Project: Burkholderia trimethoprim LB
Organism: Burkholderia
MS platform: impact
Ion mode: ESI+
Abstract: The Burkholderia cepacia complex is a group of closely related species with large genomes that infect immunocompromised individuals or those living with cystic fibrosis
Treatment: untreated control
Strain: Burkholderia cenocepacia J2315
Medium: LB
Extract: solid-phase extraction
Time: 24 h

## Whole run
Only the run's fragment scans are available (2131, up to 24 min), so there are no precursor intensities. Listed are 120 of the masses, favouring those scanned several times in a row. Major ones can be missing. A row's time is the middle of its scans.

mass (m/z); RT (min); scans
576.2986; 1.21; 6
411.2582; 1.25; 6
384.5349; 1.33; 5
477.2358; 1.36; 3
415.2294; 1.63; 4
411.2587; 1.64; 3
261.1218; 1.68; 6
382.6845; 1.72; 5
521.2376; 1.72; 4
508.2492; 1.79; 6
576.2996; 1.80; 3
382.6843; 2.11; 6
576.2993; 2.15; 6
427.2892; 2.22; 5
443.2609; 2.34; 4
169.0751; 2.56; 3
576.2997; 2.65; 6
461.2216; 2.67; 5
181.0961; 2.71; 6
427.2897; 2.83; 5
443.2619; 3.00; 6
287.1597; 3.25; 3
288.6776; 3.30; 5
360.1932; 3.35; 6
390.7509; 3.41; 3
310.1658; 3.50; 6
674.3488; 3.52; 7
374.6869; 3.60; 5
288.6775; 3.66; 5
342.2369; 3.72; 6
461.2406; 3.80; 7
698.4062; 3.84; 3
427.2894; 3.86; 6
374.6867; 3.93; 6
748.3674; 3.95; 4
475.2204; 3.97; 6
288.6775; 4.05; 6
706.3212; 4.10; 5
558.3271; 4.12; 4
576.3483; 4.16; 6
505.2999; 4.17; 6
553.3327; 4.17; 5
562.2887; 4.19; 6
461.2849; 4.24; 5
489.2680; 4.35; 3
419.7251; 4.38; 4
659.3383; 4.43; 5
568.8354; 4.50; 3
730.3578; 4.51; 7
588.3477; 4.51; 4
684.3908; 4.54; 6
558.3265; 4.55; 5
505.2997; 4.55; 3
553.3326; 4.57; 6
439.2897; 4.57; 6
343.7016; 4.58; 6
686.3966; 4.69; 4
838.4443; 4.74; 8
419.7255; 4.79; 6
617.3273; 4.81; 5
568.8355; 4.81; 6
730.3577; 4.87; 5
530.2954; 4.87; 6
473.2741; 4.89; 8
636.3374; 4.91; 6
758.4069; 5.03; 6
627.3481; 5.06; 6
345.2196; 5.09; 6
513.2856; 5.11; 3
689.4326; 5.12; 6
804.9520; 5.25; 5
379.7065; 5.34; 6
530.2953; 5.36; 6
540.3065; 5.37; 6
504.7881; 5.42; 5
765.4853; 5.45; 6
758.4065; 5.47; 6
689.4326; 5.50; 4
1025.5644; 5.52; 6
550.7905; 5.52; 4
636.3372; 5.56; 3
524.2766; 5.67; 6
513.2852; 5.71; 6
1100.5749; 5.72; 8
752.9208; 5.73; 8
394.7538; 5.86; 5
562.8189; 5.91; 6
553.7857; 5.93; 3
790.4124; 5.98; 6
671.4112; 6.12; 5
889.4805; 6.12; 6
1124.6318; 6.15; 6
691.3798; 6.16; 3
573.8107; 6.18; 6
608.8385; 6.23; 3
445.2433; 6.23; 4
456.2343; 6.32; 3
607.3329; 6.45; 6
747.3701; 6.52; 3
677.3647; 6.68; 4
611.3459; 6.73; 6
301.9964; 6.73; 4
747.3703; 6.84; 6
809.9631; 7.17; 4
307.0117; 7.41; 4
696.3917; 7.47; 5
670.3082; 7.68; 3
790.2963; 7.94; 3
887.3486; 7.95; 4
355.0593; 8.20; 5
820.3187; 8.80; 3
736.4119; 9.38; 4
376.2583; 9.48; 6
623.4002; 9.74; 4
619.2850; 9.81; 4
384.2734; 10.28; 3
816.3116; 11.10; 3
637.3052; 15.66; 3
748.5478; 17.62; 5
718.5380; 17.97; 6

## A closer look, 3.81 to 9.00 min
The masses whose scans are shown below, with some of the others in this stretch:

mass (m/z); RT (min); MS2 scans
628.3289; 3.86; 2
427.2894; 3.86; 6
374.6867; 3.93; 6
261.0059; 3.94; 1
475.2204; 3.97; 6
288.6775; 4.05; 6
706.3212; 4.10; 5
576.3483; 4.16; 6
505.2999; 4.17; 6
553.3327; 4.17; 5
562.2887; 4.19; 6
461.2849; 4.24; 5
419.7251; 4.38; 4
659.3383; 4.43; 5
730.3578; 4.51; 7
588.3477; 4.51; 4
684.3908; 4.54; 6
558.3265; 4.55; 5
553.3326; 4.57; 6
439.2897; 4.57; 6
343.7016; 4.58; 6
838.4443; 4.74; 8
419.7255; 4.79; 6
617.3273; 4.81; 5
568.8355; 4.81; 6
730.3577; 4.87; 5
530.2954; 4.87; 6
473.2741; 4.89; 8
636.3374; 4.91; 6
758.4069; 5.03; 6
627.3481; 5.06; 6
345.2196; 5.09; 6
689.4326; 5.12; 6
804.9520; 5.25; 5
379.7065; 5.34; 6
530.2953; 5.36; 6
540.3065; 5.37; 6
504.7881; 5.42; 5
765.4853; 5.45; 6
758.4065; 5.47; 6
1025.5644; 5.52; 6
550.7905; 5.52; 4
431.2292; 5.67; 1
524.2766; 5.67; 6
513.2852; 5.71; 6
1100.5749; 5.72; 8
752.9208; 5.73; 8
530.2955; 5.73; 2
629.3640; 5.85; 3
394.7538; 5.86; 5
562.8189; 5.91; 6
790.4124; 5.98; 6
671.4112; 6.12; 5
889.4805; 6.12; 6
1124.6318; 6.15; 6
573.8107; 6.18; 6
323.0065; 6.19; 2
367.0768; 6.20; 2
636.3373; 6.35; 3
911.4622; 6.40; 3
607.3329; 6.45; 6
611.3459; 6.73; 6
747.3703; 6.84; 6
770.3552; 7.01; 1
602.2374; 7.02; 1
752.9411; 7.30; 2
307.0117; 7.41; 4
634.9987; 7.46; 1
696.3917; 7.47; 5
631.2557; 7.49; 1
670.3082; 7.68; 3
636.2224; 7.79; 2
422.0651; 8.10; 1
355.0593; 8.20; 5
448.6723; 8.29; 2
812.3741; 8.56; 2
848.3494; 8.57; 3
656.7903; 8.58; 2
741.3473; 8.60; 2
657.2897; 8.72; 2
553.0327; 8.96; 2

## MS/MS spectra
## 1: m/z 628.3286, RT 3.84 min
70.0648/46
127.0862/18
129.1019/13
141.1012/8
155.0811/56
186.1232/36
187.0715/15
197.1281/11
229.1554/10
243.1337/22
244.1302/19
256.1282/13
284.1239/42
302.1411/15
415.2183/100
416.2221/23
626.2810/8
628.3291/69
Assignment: Likely formula C27H45N7O10 ([M+H]+, ion C27H46N7O10+). (p = 0.90)

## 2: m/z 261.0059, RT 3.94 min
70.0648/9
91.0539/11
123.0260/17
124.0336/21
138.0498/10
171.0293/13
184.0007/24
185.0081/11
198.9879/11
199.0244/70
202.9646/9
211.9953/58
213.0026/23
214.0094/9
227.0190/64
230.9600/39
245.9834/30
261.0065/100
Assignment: Mass differences fit H2S to 227.0190, CH4S to 213.0026. Low-mass fragments fit 91.0539 C7H7+. Possible markers: 91.0539 (benzyl or tropylium).

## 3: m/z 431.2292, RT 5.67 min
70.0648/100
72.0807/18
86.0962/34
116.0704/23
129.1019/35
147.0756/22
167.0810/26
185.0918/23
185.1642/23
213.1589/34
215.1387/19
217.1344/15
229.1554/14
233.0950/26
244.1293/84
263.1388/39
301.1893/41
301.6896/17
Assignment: Low-mass fragments fit 147.0756 C5H11N2O3+, 116.0704 C5H10NO2+, 86.0962 C5H12N+, 72.0807 C4H10N+, 70.0648 C4H8N+. Possible markers: 86.0962 (leucine or isoleucine immonium), 70.0648 (proline immonium).

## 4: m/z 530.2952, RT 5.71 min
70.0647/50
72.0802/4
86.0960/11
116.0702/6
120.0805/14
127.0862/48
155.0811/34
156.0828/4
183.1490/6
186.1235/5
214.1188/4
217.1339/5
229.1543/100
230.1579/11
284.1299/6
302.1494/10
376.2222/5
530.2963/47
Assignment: Likely formula C27H39N5O6 ([M+H]+, ion C27H40N5O6+). (p = 0.98). Likely class: Polypeptides.
Structure candidates for C27H39N5O6 [M+H]+, most likely first: CCC(C)C(NC(=O)C1CCCN1C(=O)C(Cc1ccccc1)NC(=O)C1CCCN1C(=O)CN)C(=O)O 0.49; CC(C)CC(NC(=O)C1CCCN1C(=O)C(Cc1ccccc1)NC(=O)C1CCCN1C(=O)CN)C(=O)O 0.21; other 0.30

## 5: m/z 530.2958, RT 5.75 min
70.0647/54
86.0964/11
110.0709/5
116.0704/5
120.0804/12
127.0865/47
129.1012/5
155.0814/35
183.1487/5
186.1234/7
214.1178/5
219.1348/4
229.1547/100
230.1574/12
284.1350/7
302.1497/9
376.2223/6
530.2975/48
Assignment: Likely formula C27H39N5O6 ([M+H]+, ion C27H40N5O6+). (p = 0.98). Likely class: Polypeptides.
Structure candidates for C27H39N5O6 [M+H]+, most likely first: CCC(C)C(NC(=O)C1CCCN1C(=O)C(Cc1ccccc1)NC(=O)C1CCCN1C(=O)CN)C(=O)O 0.49; CC(C)CC(NC(=O)C1CCCN1C(=O)C(Cc1ccccc1)NC(=O)C1CCCN1C(=O)CN)C(=O)O 0.21; other 0.30

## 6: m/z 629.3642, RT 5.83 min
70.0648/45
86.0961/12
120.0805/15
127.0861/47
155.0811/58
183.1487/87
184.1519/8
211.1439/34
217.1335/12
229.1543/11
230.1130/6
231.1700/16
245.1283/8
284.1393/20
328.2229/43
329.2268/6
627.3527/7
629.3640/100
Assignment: Likely formula C32H48N6O7 ([M+H]+, ion C32H49N6O7+). (p = 1.00). Likely class: Polypeptides.
Structure candidates for C32H48N6O7 [M+H]+, most likely first: CCC(C)C(NC(=O)C1CCCN1C(=O)C(Cc1ccccc1)NC(=O)C1CCCN1C(=O)CN)C(=O)NC(C(=O)O)C(C)C 0.44; CC(C)CC(NC(=O)C1CCCN1C(=O)C(Cc1ccccc1)NC(=O)C1CCCN1C(=O)CN)C(=O)NC(C(=O)O)C(C)C (in silico) 0.07; other 0.49

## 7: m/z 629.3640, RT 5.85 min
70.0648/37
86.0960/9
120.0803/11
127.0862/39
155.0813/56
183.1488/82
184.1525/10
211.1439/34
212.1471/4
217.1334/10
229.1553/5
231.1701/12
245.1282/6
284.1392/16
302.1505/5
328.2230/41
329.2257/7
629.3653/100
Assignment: Likely formula C32H48N6O7 ([M+H]+, ion C32H49N6O7+). (p = 1.00).
Structure candidates for C32H48N6O7 [M+H]+, most likely first: CCC(C)C(NC(=O)C1CCCN1C(=O)C(Cc1ccccc1)NC(=O)C1CCCN1C(=O)CN)C(=O)NC(C(=O)O)C(C)C 0.44; CC(C)CC(NC(=O)C1CCCN1C(=O)C(Cc1ccccc1)NC(=O)C1CCCN1C(=O)CN)C(=O)NC(C(=O)O)C(C)C (in silico) 0.07; other 0.49

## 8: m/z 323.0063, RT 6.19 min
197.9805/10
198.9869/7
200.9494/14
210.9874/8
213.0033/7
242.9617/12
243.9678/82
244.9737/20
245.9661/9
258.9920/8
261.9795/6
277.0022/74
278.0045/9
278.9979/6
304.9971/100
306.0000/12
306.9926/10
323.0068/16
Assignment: Likely formula C11H14O5S3 ([M+H]+, ion C11H15O5S3+). (p = 0.95)

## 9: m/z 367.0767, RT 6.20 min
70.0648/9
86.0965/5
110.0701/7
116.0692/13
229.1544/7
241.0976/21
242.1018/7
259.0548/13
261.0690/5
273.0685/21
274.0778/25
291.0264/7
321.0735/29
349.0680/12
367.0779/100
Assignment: Likely formula C16H18N2O4S2 ([M+H]+, ion C16H19N2O4S2+). (p = 0.92)

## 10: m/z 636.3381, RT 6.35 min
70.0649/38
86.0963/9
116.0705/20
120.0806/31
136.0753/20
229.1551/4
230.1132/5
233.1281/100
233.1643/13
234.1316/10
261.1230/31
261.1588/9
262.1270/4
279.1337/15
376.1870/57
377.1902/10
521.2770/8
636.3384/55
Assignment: Likely formula C34H45N5O7 ([M+H]+, ion C34H46N5O7+). (p = 0.98).
Structure candidates for C34H45N5O7 [M+H]+, most likely first: CCC(C)C(NC(=O)C(N)Cc1ccccc1)C(=O)N1CCCC1C(=O)NC(Cc1ccc(O)cc1)C(=O)N1CCCC1C(=O)O (in silico) 0.07; CC(C)CC(NC(=O)C(N)Cc1ccccc1)C(=O)N1CCCC1C(=O)NC(Cc1ccc(O)cc1)C(=O)N1CCCC1C(=O)O (in silico) 0.03; other 0.90

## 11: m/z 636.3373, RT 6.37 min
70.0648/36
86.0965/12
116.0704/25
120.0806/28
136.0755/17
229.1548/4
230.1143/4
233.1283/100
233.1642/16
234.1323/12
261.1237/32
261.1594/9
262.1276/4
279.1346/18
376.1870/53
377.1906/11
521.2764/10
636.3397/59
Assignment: Likely formula C34H45N5O7 ([M+H]+, ion C34H46N5O7+). (p = 0.98).
Structure candidates for C34H45N5O7 [M+H]+, most likely first: CCC(C)C(NC(=O)C(N)Cc1ccccc1)C(=O)N1CCCC1C(=O)NC(Cc1ccc(O)cc1)C(=O)N1CCCC1C(=O)O (in silico) 0.07; CC(C)CC(NC(=O)C(N)Cc1ccccc1)C(=O)N1CCCC1C(=O)NC(Cc1ccc(O)cc1)C(=O)N1CCCC1C(=O)O (in silico) 0.03; other 0.90

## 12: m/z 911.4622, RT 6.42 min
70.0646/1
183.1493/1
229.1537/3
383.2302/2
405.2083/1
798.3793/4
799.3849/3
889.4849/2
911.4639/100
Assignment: Likely formula C46H64N8O10 ([M+Na]+, ion C46H64N8NaO10+). (p = 0.90) Likely class: Carboxylic acids and derivatives. Another ion of the same compound would help confirm this.

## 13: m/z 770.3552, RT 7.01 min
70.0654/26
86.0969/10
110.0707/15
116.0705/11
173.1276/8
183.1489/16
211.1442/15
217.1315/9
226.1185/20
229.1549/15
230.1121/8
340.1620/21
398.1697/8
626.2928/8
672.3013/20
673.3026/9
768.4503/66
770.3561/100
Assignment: Low-mass fragments fit 116.0705 C5H10NO2+, 110.0707 C5H8N3+, 86.0969 C5H12N+, 70.0654 C4H8N+. Possible markers: 110.0707 (histidine immonium), 70.0654 (proline immonium).

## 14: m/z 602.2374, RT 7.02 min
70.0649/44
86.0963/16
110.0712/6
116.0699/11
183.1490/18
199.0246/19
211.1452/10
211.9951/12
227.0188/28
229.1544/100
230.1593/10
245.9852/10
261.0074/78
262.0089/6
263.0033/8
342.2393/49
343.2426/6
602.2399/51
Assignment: Low-mass fragments fit 116.0699 C5H10NO2+, 86.0963 C5H12N+, 70.0649 C4H8N+. Possible markers: 86.0963 (leucine or isoleucine immonium), 70.0649 (proline immonium).

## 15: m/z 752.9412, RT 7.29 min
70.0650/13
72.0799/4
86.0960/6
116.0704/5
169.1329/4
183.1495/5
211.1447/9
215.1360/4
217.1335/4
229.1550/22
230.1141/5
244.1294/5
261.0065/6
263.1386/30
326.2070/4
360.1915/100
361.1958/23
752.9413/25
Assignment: Low-mass fragments fit 86.0960 C5H12N+, 70.0650 C4H8N+.

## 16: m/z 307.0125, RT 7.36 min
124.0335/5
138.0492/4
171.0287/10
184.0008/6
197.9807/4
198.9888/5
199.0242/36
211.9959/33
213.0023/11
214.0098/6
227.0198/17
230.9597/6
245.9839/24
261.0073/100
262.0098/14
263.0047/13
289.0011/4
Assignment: [M+H]+ of C11H14O4S3; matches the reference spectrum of CSc1c(O)c(SC)c(SC)c(O)c1CC(=O)O.

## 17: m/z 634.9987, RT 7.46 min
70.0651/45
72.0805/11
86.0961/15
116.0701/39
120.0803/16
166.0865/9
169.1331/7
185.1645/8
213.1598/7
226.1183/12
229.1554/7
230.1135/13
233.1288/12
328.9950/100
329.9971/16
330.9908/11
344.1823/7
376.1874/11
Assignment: Comes out with scan 16, and the two masses fit one molecule, C11H14O4S3, as [M+H]+ there and [2M+Na]+ here. Without that clue: Low-mass fragments fit 120.0803 C8H10N+, 116.0701 C5H10NO2+, 86.0961 C5H12N+, 72.0805 C4H10N+, 70.0651 C4H8N+. Possible markers: 120.0803 (phenylalanine immonium), 70.0651 (proline immonium).

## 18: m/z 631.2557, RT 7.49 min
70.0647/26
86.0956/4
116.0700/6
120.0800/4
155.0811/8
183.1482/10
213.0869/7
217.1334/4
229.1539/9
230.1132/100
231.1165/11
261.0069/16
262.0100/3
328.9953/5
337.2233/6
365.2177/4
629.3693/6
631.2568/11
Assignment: Low-mass fragments fit 116.0700 C5H10NO2+, 70.0647 C4H8N+. Possible markers: 70.0647 (proline immonium).

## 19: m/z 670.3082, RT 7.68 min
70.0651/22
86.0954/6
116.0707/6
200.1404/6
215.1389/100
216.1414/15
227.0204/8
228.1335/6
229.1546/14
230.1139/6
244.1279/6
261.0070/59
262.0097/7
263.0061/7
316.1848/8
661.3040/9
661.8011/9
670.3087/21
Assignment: Low-mass fragments fit 116.0707 C5H10NO2+, 86.0954 C5H12N+, 70.0651 C4H8N+. Possible markers: 70.0651 (proline immonium).

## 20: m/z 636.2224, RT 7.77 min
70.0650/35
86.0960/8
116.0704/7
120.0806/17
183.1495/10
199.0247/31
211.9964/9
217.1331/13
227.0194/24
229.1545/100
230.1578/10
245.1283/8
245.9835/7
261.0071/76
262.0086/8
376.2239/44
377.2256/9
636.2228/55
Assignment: Low-mass fragments fit 120.0806 C8H10N+, 116.0704 C5H10NO2+, 86.0960 C5H12N+, 70.0650 C4H8N+. Possible markers: 120.0806 (phenylalanine immonium), 70.0650 (proline immonium).

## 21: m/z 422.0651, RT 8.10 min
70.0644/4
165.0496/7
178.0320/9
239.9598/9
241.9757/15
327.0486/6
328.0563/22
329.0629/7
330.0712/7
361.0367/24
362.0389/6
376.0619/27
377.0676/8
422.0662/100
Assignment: Tentative formulas, best first: C12H21N3NaO8S2+, score 0.10. Mass differences fit CH2O2 to 376.0619. Low-mass fragments fit 70.0644 C4H8N+. Possible markers: 70.0644 (proline immonium).

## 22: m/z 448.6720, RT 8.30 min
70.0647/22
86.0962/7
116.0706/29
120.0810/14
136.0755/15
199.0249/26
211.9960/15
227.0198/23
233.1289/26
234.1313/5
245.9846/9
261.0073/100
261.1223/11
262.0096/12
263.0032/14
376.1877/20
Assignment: Low-mass fragments fit 120.0810 C8H10N+, 116.0706 C5H10NO2+, 86.0962 C5H12N+, 70.0647 C4H8N+. Possible markers: 70.0647 (proline immonium).

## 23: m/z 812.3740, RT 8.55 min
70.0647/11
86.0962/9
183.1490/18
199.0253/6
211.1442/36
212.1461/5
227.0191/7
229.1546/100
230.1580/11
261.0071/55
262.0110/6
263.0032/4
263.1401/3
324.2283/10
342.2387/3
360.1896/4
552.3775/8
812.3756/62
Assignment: Low-mass fragments fit 86.0962 C5H12N+, 70.0647 C4H8N+.

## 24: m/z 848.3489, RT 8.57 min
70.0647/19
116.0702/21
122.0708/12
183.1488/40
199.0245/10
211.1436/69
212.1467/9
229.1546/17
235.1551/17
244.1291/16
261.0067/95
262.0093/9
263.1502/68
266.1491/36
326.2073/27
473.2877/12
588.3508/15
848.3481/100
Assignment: Low-mass fragments fit 116.0702 C5H10NO2+, 70.0647 C4H8N+. Possible markers: 70.0647 (proline immonium).

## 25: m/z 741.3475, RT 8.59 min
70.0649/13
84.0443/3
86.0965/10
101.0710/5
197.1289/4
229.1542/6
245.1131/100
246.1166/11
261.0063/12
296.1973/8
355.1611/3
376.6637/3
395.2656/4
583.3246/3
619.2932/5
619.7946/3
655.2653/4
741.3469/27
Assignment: Low-mass fragments fit 86.0965 C5H12N+, 70.0649 C4H8N+.

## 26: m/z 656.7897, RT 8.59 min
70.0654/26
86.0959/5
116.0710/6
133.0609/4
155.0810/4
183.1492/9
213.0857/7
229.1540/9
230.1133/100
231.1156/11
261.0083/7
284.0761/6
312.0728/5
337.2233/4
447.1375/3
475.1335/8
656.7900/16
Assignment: Low-mass fragments fit 116.0710 C5H10NO2+, 70.0654 C4H8N+. Possible markers: 70.0654 (proline immonium).

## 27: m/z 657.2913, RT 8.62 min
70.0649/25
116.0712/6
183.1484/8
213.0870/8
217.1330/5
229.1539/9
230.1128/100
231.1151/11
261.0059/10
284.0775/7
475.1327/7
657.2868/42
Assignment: Low-mass fragments fit 116.0712 C5H10NO2+, 70.0649 C4H8N+. Possible markers: 70.0649 (proline immonium).

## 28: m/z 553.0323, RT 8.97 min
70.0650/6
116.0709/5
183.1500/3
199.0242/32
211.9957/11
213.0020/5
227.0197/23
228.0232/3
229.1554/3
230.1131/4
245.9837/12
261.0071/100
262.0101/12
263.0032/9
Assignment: Low-mass fragments fit 116.0709 C5H10NO2+, 70.0650 C4H8N+.

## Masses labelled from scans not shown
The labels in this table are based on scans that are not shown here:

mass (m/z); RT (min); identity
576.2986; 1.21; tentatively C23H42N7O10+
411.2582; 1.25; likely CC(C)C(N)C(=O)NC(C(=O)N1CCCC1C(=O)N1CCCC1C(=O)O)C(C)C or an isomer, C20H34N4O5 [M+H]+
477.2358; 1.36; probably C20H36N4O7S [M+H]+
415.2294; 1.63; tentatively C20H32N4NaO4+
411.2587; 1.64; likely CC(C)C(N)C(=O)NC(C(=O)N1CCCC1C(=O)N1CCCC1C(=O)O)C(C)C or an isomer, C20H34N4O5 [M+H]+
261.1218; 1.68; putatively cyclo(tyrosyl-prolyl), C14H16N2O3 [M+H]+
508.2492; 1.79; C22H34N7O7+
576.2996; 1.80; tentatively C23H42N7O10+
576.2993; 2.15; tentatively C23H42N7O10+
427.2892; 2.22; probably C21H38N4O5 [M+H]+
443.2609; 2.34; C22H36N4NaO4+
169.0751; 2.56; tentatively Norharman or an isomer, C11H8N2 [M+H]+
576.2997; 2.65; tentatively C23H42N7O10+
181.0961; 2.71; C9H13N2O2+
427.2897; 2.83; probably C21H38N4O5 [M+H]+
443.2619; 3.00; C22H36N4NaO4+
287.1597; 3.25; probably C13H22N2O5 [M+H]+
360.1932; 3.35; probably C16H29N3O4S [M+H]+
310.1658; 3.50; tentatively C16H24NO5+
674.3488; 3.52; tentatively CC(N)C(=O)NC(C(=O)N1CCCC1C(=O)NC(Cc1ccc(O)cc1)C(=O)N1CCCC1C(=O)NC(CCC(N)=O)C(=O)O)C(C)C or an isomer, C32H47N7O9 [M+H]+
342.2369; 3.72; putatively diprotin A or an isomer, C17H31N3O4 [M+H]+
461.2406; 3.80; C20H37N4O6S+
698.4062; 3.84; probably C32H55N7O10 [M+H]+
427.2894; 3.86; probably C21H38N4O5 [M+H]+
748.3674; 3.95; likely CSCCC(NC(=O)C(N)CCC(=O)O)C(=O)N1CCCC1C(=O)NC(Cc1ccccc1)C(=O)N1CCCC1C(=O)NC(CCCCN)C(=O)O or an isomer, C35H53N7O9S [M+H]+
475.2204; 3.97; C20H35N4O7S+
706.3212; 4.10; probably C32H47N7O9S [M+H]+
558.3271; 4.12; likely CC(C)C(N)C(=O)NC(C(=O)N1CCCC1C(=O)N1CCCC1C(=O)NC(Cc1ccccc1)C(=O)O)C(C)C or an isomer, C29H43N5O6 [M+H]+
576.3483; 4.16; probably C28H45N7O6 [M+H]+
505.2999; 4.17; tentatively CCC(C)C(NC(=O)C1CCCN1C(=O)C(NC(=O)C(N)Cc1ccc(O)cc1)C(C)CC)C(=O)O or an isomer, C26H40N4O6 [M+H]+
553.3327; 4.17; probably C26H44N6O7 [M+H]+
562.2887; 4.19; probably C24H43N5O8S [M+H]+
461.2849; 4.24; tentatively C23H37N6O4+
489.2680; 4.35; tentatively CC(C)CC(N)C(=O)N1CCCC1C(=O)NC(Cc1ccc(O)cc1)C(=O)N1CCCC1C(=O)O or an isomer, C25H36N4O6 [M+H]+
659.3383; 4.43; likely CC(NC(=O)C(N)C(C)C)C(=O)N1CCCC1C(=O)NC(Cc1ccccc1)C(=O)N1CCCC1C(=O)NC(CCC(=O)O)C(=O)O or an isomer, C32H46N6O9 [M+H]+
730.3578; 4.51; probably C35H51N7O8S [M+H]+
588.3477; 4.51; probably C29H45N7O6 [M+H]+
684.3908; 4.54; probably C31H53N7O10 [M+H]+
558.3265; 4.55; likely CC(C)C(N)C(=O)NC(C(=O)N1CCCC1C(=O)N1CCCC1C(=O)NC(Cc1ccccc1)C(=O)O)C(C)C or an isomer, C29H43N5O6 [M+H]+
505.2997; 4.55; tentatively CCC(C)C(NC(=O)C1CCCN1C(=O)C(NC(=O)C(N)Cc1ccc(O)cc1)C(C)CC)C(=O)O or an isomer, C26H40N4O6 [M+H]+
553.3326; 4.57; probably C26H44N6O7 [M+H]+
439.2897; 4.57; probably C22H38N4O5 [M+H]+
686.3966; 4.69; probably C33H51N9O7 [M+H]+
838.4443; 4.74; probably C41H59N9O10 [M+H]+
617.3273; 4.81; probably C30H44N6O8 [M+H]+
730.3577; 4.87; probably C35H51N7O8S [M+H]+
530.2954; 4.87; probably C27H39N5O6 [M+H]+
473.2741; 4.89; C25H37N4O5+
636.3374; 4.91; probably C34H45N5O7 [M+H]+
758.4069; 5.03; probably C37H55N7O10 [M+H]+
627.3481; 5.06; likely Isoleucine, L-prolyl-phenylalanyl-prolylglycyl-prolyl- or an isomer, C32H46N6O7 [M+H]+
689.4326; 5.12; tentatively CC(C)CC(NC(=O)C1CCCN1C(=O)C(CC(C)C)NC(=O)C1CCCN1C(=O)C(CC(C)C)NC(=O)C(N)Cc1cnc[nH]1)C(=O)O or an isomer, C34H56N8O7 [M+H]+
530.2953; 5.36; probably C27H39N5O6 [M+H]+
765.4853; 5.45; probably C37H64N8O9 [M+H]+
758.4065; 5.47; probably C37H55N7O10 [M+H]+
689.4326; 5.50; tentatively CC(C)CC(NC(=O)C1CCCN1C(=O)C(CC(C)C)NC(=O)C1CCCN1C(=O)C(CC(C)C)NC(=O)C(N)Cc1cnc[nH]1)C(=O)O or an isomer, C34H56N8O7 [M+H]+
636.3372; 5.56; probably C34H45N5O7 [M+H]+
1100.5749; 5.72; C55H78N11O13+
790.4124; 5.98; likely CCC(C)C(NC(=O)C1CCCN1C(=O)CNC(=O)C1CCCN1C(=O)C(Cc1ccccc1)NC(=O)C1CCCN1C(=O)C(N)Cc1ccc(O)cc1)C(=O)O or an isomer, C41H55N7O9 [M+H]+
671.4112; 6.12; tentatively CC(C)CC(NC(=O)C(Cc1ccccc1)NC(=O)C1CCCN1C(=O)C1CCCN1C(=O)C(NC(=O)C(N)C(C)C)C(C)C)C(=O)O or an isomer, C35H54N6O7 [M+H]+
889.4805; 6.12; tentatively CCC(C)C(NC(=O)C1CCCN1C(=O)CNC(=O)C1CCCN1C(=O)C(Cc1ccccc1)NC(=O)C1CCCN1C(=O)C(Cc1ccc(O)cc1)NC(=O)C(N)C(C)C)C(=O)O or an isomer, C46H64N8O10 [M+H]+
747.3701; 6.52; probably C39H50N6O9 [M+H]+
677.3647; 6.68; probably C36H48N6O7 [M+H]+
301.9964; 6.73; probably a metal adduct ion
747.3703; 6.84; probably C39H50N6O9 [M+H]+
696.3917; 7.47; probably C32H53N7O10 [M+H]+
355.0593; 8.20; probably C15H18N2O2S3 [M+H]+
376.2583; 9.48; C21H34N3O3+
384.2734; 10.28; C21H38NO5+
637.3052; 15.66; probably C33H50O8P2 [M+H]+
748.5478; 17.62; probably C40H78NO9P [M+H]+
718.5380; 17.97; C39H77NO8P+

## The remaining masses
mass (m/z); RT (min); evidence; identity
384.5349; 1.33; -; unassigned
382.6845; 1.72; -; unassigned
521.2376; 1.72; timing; probably [2M+H]+ of the molecule that gives 261.1218 (putatively cyclo(tyrosyl-prolyl))
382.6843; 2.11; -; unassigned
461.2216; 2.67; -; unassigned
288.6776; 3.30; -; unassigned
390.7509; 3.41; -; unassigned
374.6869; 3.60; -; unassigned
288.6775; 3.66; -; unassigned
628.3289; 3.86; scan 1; probably C27H45N7O10 [M+H]+
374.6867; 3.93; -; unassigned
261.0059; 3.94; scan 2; unassigned
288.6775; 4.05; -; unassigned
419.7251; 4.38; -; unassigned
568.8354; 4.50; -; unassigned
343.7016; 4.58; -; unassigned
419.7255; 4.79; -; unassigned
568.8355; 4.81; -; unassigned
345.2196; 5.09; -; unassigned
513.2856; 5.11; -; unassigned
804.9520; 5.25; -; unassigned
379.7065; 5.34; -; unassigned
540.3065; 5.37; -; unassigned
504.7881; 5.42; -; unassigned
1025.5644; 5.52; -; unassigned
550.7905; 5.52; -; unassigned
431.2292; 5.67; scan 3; unassigned
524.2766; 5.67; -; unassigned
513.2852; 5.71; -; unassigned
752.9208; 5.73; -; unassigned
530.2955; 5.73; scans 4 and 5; probably C27H39N5O6 [M+H]+
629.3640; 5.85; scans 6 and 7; probably C32H48N6O7 [M+H]+
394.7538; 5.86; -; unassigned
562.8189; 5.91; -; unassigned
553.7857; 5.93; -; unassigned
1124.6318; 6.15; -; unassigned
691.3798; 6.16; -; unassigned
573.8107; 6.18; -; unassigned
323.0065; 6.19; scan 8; probably C11H14O5S3 [M+H]+
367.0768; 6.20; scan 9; probably C16H18N2O4S2 [M+H]+
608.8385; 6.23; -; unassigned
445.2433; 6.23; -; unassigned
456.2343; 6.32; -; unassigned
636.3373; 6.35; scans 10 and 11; probably C34H45N5O7 [M+H]+
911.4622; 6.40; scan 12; probably C46H64N8O10 [M+Na]+
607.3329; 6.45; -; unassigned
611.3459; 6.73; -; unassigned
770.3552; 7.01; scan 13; unassigned
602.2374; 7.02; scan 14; unassigned
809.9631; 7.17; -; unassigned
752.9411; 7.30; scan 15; unassigned
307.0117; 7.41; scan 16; putatively CSc1c(O)c(SC)c(SC)c(O)c1CC(=O)O, C11H14O4S3 [M+H]+
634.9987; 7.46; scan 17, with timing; probably [2M+Na]+ of the molecule that gives 307.0117 (putatively CSc1c(O)c(SC)c(SC)c(O)c1CC(=O)O)
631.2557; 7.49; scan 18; unassigned
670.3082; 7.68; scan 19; unassigned
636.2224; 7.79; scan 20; unassigned
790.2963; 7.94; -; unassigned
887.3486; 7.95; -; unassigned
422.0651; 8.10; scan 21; unassigned
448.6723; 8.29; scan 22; unassigned
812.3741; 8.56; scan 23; unassigned
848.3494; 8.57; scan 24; unassigned
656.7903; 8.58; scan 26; unassigned
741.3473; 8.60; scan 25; unassigned
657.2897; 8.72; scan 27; unassigned
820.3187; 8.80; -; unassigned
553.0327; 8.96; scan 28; unassigned
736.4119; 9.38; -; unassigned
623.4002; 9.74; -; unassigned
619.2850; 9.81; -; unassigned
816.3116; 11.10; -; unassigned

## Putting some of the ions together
- At 1.68 min, 2 masses probably come from one molecule, putatively cyclo(tyrosyl-prolyl) (C14H16N2O3): 261.1218 [M+H]+ and 521.2376 [2M+H]+.
- At 7.41 min, 2 masses probably come from one molecule, putatively CSc1c(O)c(SC)c(SC)c(O)c1CC(=O)O (C11H14O4S3): 307.0117 [M+H]+ and 634.9987 [2M+Na]+.